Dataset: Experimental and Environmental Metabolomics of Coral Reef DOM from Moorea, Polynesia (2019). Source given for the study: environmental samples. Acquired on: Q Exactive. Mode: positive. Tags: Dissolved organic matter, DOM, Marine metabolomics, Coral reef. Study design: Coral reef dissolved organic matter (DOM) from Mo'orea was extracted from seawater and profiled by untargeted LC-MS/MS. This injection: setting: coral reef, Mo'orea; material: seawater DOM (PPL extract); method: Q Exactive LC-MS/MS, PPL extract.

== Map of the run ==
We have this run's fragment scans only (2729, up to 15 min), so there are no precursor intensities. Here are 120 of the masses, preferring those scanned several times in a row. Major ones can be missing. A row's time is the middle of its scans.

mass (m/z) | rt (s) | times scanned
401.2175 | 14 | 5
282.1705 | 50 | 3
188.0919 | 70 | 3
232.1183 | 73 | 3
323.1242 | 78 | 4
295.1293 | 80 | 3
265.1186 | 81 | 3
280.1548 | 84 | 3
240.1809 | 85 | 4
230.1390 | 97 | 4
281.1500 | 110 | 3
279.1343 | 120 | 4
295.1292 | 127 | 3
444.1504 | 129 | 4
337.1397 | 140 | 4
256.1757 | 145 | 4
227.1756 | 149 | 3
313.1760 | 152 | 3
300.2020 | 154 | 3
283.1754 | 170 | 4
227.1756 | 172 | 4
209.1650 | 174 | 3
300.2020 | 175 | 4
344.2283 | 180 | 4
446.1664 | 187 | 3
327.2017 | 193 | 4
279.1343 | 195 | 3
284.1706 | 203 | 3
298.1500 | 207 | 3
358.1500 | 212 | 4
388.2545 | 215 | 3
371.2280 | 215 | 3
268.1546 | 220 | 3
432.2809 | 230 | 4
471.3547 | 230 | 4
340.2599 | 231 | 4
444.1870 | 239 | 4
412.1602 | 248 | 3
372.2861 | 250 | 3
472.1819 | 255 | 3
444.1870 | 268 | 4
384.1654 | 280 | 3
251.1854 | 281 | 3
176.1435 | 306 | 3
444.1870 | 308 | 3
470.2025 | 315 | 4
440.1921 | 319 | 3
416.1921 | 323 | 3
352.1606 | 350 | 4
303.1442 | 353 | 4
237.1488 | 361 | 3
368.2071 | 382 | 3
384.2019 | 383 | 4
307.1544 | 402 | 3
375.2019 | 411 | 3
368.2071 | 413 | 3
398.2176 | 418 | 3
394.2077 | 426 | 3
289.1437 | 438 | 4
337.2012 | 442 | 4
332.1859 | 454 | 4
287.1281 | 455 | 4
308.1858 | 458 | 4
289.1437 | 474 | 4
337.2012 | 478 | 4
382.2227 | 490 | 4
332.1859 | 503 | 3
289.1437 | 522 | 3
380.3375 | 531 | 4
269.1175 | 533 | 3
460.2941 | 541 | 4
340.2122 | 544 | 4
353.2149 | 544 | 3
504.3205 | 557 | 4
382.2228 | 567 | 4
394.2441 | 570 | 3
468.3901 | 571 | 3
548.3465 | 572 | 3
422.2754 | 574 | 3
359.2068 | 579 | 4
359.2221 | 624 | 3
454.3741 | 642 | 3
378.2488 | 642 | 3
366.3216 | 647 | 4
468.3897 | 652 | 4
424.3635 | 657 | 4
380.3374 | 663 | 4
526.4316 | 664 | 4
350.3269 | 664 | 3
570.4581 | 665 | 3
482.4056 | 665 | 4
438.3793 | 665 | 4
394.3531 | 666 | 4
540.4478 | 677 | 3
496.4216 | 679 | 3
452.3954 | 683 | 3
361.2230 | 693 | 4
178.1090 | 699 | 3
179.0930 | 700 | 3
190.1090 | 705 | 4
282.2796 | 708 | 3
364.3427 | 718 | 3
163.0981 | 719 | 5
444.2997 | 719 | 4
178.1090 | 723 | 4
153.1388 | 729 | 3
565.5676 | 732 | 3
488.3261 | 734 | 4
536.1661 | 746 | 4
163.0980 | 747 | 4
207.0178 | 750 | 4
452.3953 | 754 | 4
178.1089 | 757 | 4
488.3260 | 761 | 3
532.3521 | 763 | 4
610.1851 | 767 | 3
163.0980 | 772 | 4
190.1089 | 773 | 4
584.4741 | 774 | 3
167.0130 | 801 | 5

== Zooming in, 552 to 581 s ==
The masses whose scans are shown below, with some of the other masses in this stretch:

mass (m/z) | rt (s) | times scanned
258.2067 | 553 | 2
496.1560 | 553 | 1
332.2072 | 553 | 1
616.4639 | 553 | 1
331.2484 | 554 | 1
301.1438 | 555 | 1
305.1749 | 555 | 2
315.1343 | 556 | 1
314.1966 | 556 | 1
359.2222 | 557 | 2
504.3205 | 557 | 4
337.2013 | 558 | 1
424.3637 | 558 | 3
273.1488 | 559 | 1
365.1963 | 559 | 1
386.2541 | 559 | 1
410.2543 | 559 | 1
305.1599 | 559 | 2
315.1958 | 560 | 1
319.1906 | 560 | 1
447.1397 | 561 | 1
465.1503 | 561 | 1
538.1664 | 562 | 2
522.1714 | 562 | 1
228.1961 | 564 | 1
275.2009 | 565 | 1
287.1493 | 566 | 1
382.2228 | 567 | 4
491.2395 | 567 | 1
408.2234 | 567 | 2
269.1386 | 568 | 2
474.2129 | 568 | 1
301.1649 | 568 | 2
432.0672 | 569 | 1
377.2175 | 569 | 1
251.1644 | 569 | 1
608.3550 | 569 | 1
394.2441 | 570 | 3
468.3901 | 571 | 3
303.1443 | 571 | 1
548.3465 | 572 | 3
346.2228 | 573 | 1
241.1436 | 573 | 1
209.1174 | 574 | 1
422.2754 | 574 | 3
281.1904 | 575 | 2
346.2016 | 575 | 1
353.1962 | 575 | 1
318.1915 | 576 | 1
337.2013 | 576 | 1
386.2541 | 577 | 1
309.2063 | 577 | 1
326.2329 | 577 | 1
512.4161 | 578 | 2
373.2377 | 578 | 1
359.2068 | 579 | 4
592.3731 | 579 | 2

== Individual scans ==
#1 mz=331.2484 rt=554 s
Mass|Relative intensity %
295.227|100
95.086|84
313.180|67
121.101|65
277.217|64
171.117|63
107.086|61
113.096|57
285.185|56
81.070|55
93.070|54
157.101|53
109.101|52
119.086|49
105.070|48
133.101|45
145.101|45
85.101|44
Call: Likely formula C18H34O5 ([M+H]+, ion C18H35O5+).
Peaks:
295.227 C18H31O3+
277.217 C18H29O2+
171.117 C13H15+
157.101 C12H13+
145.101 C11H13+
133.101 C10H13+
121.101 C9H13+
119.086 C9H11+
113.096 C7H13O+
109.101 C8H13+
107.086 C8H11+
105.070 C8H9+
95.086 C7H11+
93.070 C7H9+
85.101 C6H13+
81.070 C6H9+

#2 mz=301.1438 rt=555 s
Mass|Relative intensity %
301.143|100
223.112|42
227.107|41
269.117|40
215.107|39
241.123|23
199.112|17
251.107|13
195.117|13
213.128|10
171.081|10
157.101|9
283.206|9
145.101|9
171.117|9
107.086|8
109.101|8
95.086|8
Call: Composition C18H21O4+; not identified further.
Peaks:
301.143 C18H21O4+ (precursor)
269.117 C17H17O3+
251.107 C17H15O2+
241.123 C16H17O2+
227.107 C15H15O2+
223.112 C16H15O+
215.107 C14H15O2+
213.128 C15H17O+
199.112 C14H15O+
195.117 C15H15+
171.117 C13H15+
171.081 C12H11O+
157.101 C12H13+
145.101 C11H13+
109.101 C8H13+
107.086 C8H11+
95.086 C7H11+

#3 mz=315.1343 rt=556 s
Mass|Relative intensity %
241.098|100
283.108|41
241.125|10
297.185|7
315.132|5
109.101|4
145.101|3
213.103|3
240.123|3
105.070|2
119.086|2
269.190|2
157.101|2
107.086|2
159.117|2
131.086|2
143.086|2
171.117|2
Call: Likely formula C17H18N2O4 ([M+H]+, ion C17H19N2O4+).
Peaks:
315.132 C17H19N2O4+ (precursor)
283.108 C16H15N2O3+
241.098 C14H13N2O2+

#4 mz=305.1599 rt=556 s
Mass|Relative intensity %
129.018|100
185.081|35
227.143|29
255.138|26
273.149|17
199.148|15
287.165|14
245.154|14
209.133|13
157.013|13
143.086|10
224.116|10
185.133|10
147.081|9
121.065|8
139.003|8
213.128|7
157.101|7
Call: Likely formula C14H24O7 ([M+H]+, ion C14H25O7+).
Peaks:
185.081 C9H13O4+
157.101 C12H13+
157.013 C6H5O5+
147.081 C10H11O+
143.086 C11H11+
129.018 C5H5O4+
121.065 C8H9O+

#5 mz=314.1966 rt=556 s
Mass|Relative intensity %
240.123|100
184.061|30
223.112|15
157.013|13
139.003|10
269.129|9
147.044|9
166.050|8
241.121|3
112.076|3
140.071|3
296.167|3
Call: Composition C16H28NO5+; not identified further.
Peaks:
240.123 C12H18NO4+
184.061 C8H10NO4+
166.050 C8H8NO3+
157.013 C6H5O5+
147.044 C9H7O2+

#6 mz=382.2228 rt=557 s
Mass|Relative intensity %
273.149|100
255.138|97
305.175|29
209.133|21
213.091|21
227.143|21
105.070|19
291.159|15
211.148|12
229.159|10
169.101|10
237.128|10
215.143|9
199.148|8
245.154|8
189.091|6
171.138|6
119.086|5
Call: Likely formula C20H28O6 ([M+NH4]+, ion C20H32NO6+).
Peaks:
305.175 C18H25O4+
291.159 C17H23O4+
273.149 C17H21O3+
255.138 C17H19O2+
245.154 C16H21O2+
237.128 C17H17O+
229.159 C16H21O+
215.143 C15H19O+
209.133 C16H17+
199.148 C15H19+
189.091 C12H13O2+
171.138 C10H19O2+
169.101 C13H13+
119.086 C9H11+
105.070 C8H9+

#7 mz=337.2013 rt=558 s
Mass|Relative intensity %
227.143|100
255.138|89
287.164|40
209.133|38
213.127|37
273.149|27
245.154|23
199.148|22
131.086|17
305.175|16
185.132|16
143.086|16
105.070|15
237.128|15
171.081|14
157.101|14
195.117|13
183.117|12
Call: Composition C19H29O5+; not identified further.
Peaks:
305.175 C18H25O4+
287.164 C18H23O3+
273.149 C17H21O3+
255.138 C17H19O2+
245.154 C16H21O2+
237.128 C17H17O+
227.143 C16H19O+
209.133 C16H17+
199.148 C15H19+
185.132 C14H17+
183.117 C14H15+
171.081 C12H11O+
157.101 C12H13+
143.086 C11H11+
131.086 C10H11+
105.070 C8H9+

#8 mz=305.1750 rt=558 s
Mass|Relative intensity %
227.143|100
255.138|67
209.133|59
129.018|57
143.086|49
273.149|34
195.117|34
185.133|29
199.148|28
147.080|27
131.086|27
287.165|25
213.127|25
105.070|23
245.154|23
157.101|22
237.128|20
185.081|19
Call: Composition C18H25O4+; not identified further.
Peaks:
287.165 C18H23O3+
273.149 C17H21O3+
255.138 C17H19O2+
245.154 C16H21O2+
237.128 C17H17O+
227.143 C16H19O+
213.127 C15H17O+
209.133 C16H17+
199.148 C15H19+
195.117 C15H15+
185.133 C14H17+
185.081 C9H13O4+
157.101 C12H13+
147.080 C10H11O+
143.086 C11H11+
131.086 C10H11+
129.018 C5H5O4+
105.070 C8H9+

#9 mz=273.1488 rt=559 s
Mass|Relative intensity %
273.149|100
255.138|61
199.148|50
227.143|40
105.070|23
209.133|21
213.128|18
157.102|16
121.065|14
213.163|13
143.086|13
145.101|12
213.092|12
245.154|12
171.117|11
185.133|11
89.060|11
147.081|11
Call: Composition C17H21O3+; not identified further.
Peaks:
273.149 C17H21O3+ (precursor)
255.138 C17H19O2+
245.154 C16H21O2+
227.143 C16H19O+
213.128 C15H17O+
213.092 C14H13O2+
209.133 C16H17+
199.148 C15H19+
185.133 C14H17+
171.117 C13H15+
157.102 C12H13+
147.081 C10H11O+
145.101 C11H13+
143.086 C11H11+
121.065 C8H9O+
105.070 C8H9+

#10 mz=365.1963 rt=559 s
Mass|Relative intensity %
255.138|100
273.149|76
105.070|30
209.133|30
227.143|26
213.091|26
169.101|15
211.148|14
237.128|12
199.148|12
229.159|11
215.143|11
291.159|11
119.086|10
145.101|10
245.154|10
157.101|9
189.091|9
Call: Likely formula C20H28O6 ([M+H]+, ion C20H29O6+).
Peaks:
291.159 C17H23O4+
273.149 C17H21O3+
255.138 C17H19O2+
245.154 C16H21O2+
237.128 C17H17O+
229.159 C16H21O+
227.143 C16H19O+
215.143 C15H19O+
211.148 C16H19+
199.148 C15H19+
189.091 C12H13O2+
169.101 C13H13+
157.101 C12H13+
145.101 C11H13+
119.086 C9H11+
105.070 C8H9+

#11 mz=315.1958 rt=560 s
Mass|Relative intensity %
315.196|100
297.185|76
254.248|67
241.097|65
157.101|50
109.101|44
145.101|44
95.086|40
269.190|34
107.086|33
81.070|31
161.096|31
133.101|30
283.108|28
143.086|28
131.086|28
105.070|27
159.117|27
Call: Composition C20H27O3+; not identified further.
Peaks:
315.196 C20H27O3+ (precursor)
297.185 C20H25O2+
269.190 C19H25O+
161.096 C11H13O+
159.117 C12H15+
157.101 C12H13+
145.101 C11H13+
143.086 C11H11+
133.101 C10H13+
131.086 C10H11+
109.101 C8H13+
107.086 C8H11+
105.070 C8H9+
95.086 C7H11+
81.070 C6H9+

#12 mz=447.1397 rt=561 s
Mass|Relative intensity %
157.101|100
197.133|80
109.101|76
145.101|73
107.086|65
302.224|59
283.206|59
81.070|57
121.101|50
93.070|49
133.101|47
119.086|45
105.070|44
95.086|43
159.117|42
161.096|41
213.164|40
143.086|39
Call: Small ions: 159.117 C12H15+, 157.101 C12H13+, 145.101 C11H13+, 143.086 C11H11+, 133.101 C10H13+, 121.101 C9H13+, 119.086 C9H11+, 109.101 C8H13+, 107.086 C8H11+, 105.070 C8H9+, 95.086 C7H11+, 93.070 C7H9+, 81.070 C6H9+. Formula candidates: C21H28BrN4O2+, score 0.42; C21H23N2O9+, score 0.26. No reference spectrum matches.

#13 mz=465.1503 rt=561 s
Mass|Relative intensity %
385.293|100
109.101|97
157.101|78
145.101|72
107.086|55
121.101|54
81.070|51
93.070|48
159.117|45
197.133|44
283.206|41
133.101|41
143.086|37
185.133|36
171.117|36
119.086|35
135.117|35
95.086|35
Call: Small ions: 171.117 C13H15+, 159.117 C12H15+, 157.101 C12H13+, 145.101 C11H13+, 143.086 C11H11+, 135.117 C10H15+, 133.101 C10H13+, 121.101 C9H13+, 119.086 C9H11+, 109.101 C8H13+, 107.086 C8H11+, 95.086 C7H11+, 93.070 C7H9+, 81.070 C6H9+. No confident formula. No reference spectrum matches.

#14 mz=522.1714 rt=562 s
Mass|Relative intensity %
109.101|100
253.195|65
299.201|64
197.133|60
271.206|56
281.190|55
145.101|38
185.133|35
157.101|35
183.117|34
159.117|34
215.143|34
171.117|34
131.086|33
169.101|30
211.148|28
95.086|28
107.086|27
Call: Small ions: 171.117 C13H15+, 169.101 C13H13+, 159.117 C12H15+, 157.101 C12H13+, 145.101 C11H13+, 131.086 C10H11+, 109.101 C8H13+, 107.086 C8H11+, 95.086 C7H11+. Formula candidates: C25H33NO7PS+, score 0.09. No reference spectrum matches.

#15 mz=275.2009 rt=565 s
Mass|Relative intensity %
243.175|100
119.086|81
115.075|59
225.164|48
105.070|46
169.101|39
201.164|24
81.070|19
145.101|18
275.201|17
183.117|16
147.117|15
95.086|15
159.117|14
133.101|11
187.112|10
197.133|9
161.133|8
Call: Composition C18H27O2+; not identified further.
Peaks:
275.201 C18H27O2+ (precursor)
243.175 C17H23O+
225.164 C17H21+
201.164 C15H21+
197.133 C15H17+
187.112 C13H15O+
161.133 C12H17+
159.117 C12H15+
147.117 C11H15+
145.101 C11H13+
133.101 C10H13+
119.086 C9H11+
115.075 C6H11O2+
105.070 C8H9+
95.086 C7H11+
81.070 C6H9+

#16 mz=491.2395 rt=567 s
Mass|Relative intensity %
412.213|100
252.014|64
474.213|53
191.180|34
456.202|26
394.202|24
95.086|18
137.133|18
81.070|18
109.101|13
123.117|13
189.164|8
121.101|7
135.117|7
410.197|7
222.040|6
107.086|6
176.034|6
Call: Likely formula C25H31NO8 ([M+NH4]+, ion C25H35N2O8+).
Peaks:
474.213 C25H32NO8+
456.202 C25H30NO7+
412.213 C24H30NO5+
410.197 C24H28NO5+
394.202 C24H28NO4+
252.014 C10H6NO7+
222.040 C10H8NO5+
191.180 C14H23+
189.164 C14H21+
176.034 C9H6NO3+
137.133 C10H17+
135.117 C10H15+
123.117 C9H15+
121.101 C9H13+
109.101 C8H13+
107.086 C8H11+
95.086 C7H11+
81.070 C6H9+

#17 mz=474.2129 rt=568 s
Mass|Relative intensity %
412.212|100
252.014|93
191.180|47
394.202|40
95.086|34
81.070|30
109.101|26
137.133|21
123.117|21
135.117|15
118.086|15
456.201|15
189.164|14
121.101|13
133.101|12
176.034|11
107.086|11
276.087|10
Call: Elutes with scan 16, and together they fit one molecule, C25H31NO8, as [M+NH4]+ there and [M+H]+ here. The ion is then C25H32NO8+.
Peaks:
456.201 C25H30NO7+
412.212 C24H30NO5+
394.202 C24H28NO4+
276.087 C14H14NO5+
252.014 C10H6NO7+
191.180 C14H23+
189.164 C14H21+
176.034 C9H6NO3+
137.133 C10H17+
135.117 C10H15+
133.101 C10H13+
123.117 C9H15+
121.101 C9H13+
118.086 C5H12NO2+
109.101 C8H13+
107.086 C8H11+
95.086 C7H11+
81.070 C6H9+

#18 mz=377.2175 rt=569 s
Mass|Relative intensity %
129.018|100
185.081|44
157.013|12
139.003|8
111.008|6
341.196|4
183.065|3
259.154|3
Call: Likely formula C18H32O8 ([M+H]+, ion C18H33O8+).
Peaks:
185.081 C9H13O4+
157.013 C6H5O5+
129.018 C5H5O4+
111.008 C5H3O3+

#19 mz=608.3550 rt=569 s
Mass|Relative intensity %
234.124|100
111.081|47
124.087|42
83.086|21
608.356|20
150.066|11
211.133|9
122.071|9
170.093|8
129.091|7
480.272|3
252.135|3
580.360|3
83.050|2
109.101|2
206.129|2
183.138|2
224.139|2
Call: Formula candidates: C31H50N3O9+, score 0.71. If C31H50N3O9+: fragments: 234.124 C12H16N3O2+, 211.133 C12H19O3+, 170.093 C7H12N3O2+, 150.066 C7H8N3O+, 129.091 C7H13O2+, 124.087 C6H10N3+, 122.071 C6H8N3+, 111.081 C7H11O+, 83.086 C6H11+. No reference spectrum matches.

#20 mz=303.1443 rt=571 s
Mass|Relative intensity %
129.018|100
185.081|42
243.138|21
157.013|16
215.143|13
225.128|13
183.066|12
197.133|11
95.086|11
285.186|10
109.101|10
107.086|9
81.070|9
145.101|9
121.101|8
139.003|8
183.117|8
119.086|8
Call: Likely formula C14H22O7 ([M+H]+, ion C14H23O7+). Likely class: Carboxylic acids and derivatives.
Peaks:
185.081 C9H13O4+
183.066 C9H11O4+
157.013 C6H5O5+
145.101 C11H13+
129.018 C5H5O4+
121.101 C9H13+
119.086 C9H11+
109.101 C8H13+
107.086 C8H11+
95.086 C7H11+
81.070 C6H9+

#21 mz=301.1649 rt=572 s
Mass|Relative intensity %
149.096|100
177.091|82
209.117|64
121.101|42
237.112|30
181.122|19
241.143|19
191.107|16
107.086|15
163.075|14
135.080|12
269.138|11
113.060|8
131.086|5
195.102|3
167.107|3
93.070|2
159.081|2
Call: Likely formula C15H24O6 ([M+H]+, ion C15H25O6+).
Peaks:
269.138 C14H21O5+
241.143 C13H21O4+
237.112 C13H17O4+
209.117 C12H17O3+
191.107 C12H15O2+
181.122 C11H17O2+
163.075 C10H11O2+
149.096 C10H13O+
135.080 C9H11O+
131.086 C10H11+
121.101 C9H13+
113.060 C6H9O2+
107.086 C8H11+

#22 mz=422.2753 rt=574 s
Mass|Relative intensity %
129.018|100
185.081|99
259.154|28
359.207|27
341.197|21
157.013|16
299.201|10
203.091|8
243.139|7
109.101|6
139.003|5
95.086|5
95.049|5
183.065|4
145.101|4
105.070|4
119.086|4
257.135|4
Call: Likely formula C20H36O8 ([M+NH4]+, ion C20H40NO8+).
Peaks:
359.207 C18H31O7+
341.197 C18H29O6+
259.154 C13H23O5+
203.091 C9H15O5+
185.081 C9H13O4+
183.065 C9H11O4+
157.013 C6H5O5+
145.101 C11H13+
129.018 C5H5O4+
119.086 C9H11+
109.101 C8H13+
105.070 C8H9+
95.086 C7H11+
95.049 C6H7O+

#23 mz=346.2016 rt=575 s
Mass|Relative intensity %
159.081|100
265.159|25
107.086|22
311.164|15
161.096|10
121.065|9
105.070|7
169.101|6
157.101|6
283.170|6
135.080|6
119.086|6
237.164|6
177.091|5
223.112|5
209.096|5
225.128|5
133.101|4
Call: Likely formula C20H24O4 ([M+NH4]+, ion C20H28NO4+).
Peaks:
311.164 C20H23O3+
283.170 C19H23O2+
265.159 C19H21O+
237.164 C18H21+
225.128 C16H17O+
177.091 C11H13O2+
169.101 C13H13+
161.096 C11H13O+
159.081 C11H11O+
157.101 C12H13+
135.080 C9H11O+
133.101 C10H13+
121.065 C8H9O+
119.086 C9H11+
107.086 C8H11+
105.070 C8H9+

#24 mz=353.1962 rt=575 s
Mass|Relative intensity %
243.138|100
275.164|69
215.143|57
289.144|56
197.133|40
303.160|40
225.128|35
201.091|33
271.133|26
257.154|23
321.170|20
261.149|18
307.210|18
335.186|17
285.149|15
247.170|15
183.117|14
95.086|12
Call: Composition C19H29O6+; not identified further.
Peaks:
335.186 C19H27O5+
321.170 C18H25O5+
303.160 C18H23O4+
289.144 C17H21O4+
285.149 C18H21O3+
275.164 C17H23O3+
271.133 C17H19O3+
261.149 C16H21O3+
257.154 C17H21O2+
247.170 C16H23O2+
243.138 C16H19O2+
225.128 C16H17O+
215.143 C15H19O+
183.117 C14H15+
95.086 C7H11+

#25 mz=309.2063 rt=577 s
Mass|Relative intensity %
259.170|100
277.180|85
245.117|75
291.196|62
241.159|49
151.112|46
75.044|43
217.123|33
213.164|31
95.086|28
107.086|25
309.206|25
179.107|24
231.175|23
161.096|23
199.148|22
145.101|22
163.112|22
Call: Likely formula C18H28O4 ([M+H]+, ion C18H29O4+).
Peaks:
309.206 C18H29O4+ (precursor)
291.196 C18H27O3+
277.180 C17H25O3+
259.170 C17H23O2+
241.159 C17H21O+
231.175 C16H23O+
213.164 C16H21+
199.148 C15H19+
179.107 C11H15O2+
163.112 C11H15O+
161.096 C11H13O+
151.112 C10H15O+
145.101 C11H13+
107.086 C8H11+
95.086 C7H11+
75.044 C3H7O2+

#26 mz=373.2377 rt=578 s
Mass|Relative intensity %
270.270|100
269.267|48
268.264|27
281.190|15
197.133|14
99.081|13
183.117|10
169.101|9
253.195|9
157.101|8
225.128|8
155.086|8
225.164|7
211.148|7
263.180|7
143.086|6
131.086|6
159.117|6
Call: Ion formula probably C23H33O4+. Much of the strong signal is not assigned to this ion.

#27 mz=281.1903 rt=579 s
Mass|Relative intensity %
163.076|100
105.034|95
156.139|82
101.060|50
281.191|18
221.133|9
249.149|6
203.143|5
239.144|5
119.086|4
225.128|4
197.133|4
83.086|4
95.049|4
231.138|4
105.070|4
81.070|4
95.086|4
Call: Ion formula probably C20H25O+. Much of the strong signal is not assigned to this ion.

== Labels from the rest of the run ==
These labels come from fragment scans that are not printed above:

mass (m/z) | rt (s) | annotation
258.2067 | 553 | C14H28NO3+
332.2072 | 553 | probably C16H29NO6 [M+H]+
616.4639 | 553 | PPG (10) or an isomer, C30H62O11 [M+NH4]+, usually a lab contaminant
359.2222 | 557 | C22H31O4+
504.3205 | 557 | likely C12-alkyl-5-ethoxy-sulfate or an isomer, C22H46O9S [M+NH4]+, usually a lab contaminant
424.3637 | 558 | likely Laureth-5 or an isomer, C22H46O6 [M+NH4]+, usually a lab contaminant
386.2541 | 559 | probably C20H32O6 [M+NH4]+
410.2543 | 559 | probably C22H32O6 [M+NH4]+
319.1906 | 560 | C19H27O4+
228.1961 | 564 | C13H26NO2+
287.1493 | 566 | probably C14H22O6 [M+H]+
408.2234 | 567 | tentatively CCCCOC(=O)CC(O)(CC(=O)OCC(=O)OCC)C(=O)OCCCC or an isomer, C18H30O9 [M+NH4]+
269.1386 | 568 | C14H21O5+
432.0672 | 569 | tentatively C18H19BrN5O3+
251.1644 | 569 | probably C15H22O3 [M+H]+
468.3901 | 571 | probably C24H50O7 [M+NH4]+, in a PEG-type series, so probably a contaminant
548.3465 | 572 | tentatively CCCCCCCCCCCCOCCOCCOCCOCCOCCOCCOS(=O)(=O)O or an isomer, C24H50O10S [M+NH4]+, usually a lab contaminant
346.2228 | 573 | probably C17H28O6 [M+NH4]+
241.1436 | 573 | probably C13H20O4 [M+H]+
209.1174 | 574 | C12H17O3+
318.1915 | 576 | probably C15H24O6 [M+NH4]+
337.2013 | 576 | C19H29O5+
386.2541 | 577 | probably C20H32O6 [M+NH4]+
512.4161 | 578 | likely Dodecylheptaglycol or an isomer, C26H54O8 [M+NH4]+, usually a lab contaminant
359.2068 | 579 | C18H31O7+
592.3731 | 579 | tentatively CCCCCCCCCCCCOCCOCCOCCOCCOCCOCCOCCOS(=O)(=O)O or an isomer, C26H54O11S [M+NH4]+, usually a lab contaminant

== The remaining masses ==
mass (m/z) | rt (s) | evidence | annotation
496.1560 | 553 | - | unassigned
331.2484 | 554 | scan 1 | probably C18H34O5 [M+H]+
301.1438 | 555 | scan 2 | C18H21O4+
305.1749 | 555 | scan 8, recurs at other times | C18H25O4+ (perhaps background, or a peak's tail)
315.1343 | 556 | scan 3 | probably C17H18N2O4 [M+H]+
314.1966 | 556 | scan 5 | C16H28NO5+
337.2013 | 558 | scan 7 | C19H29O5+
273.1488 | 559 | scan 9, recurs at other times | C17H21O3+ (perhaps background, or a peak's tail)
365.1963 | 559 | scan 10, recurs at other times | probably C20H28O6 [M+H]+ (perhaps background, or a peak's tail)
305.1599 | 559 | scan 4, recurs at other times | probably C14H24O7 [M+H]+ (perhaps background, or a peak's tail)
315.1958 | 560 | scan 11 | C20H27O3+
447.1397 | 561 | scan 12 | unassigned
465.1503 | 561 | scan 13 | unassigned
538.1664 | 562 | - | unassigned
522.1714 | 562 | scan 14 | unassigned
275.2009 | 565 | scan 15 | C18H27O2+
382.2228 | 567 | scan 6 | probably C20H28O6 [M+NH4]+
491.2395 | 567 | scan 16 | probably C25H31NO8 [M+NH4]+
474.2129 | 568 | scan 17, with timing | probably [M+H]+ of the molecule that gives 491.2395 (C25H31NO8)
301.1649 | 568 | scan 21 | probably C15H24O6 [M+H]+
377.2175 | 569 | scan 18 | probably C18H32O8 [M+H]+
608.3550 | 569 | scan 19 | unassigned
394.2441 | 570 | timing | probably [M+NH4]+ of the molecule that gives 377.2175 (C18H32O8)
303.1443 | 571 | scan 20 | probably C14H22O7 [M+H]+
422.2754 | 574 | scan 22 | probably C20H36O8 [M+NH4]+
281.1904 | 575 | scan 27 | tentatively C20H25O+ (the spectrum may be mixed)
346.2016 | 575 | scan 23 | probably C20H24O4 [M+NH4]+
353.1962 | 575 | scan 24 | C19H29O6+
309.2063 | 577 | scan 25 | probably C18H28O4 [M+H]+
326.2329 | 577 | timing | probably [M+NH4]+ of the molecule that gives 309.2063 (C18H28O4)
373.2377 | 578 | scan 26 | tentatively C23H33O4+ (the spectrum may be mixed)

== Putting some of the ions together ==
- At 567 s, 2 masses probably come from one molecule, C25H31NO8: 491.2395 [M+NH4]+ and 474.2129 [M+H]+.
- At 569 s, 2 masses probably come from one molecule, C18H32O8: 377.2175 [M+H]+ and 394.2441 [M+NH4]+.
- At 577 s, 2 masses probably come from one molecule, C18H28O4: 309.2063 [M+H]+ and 326.2329 [M+NH4]+.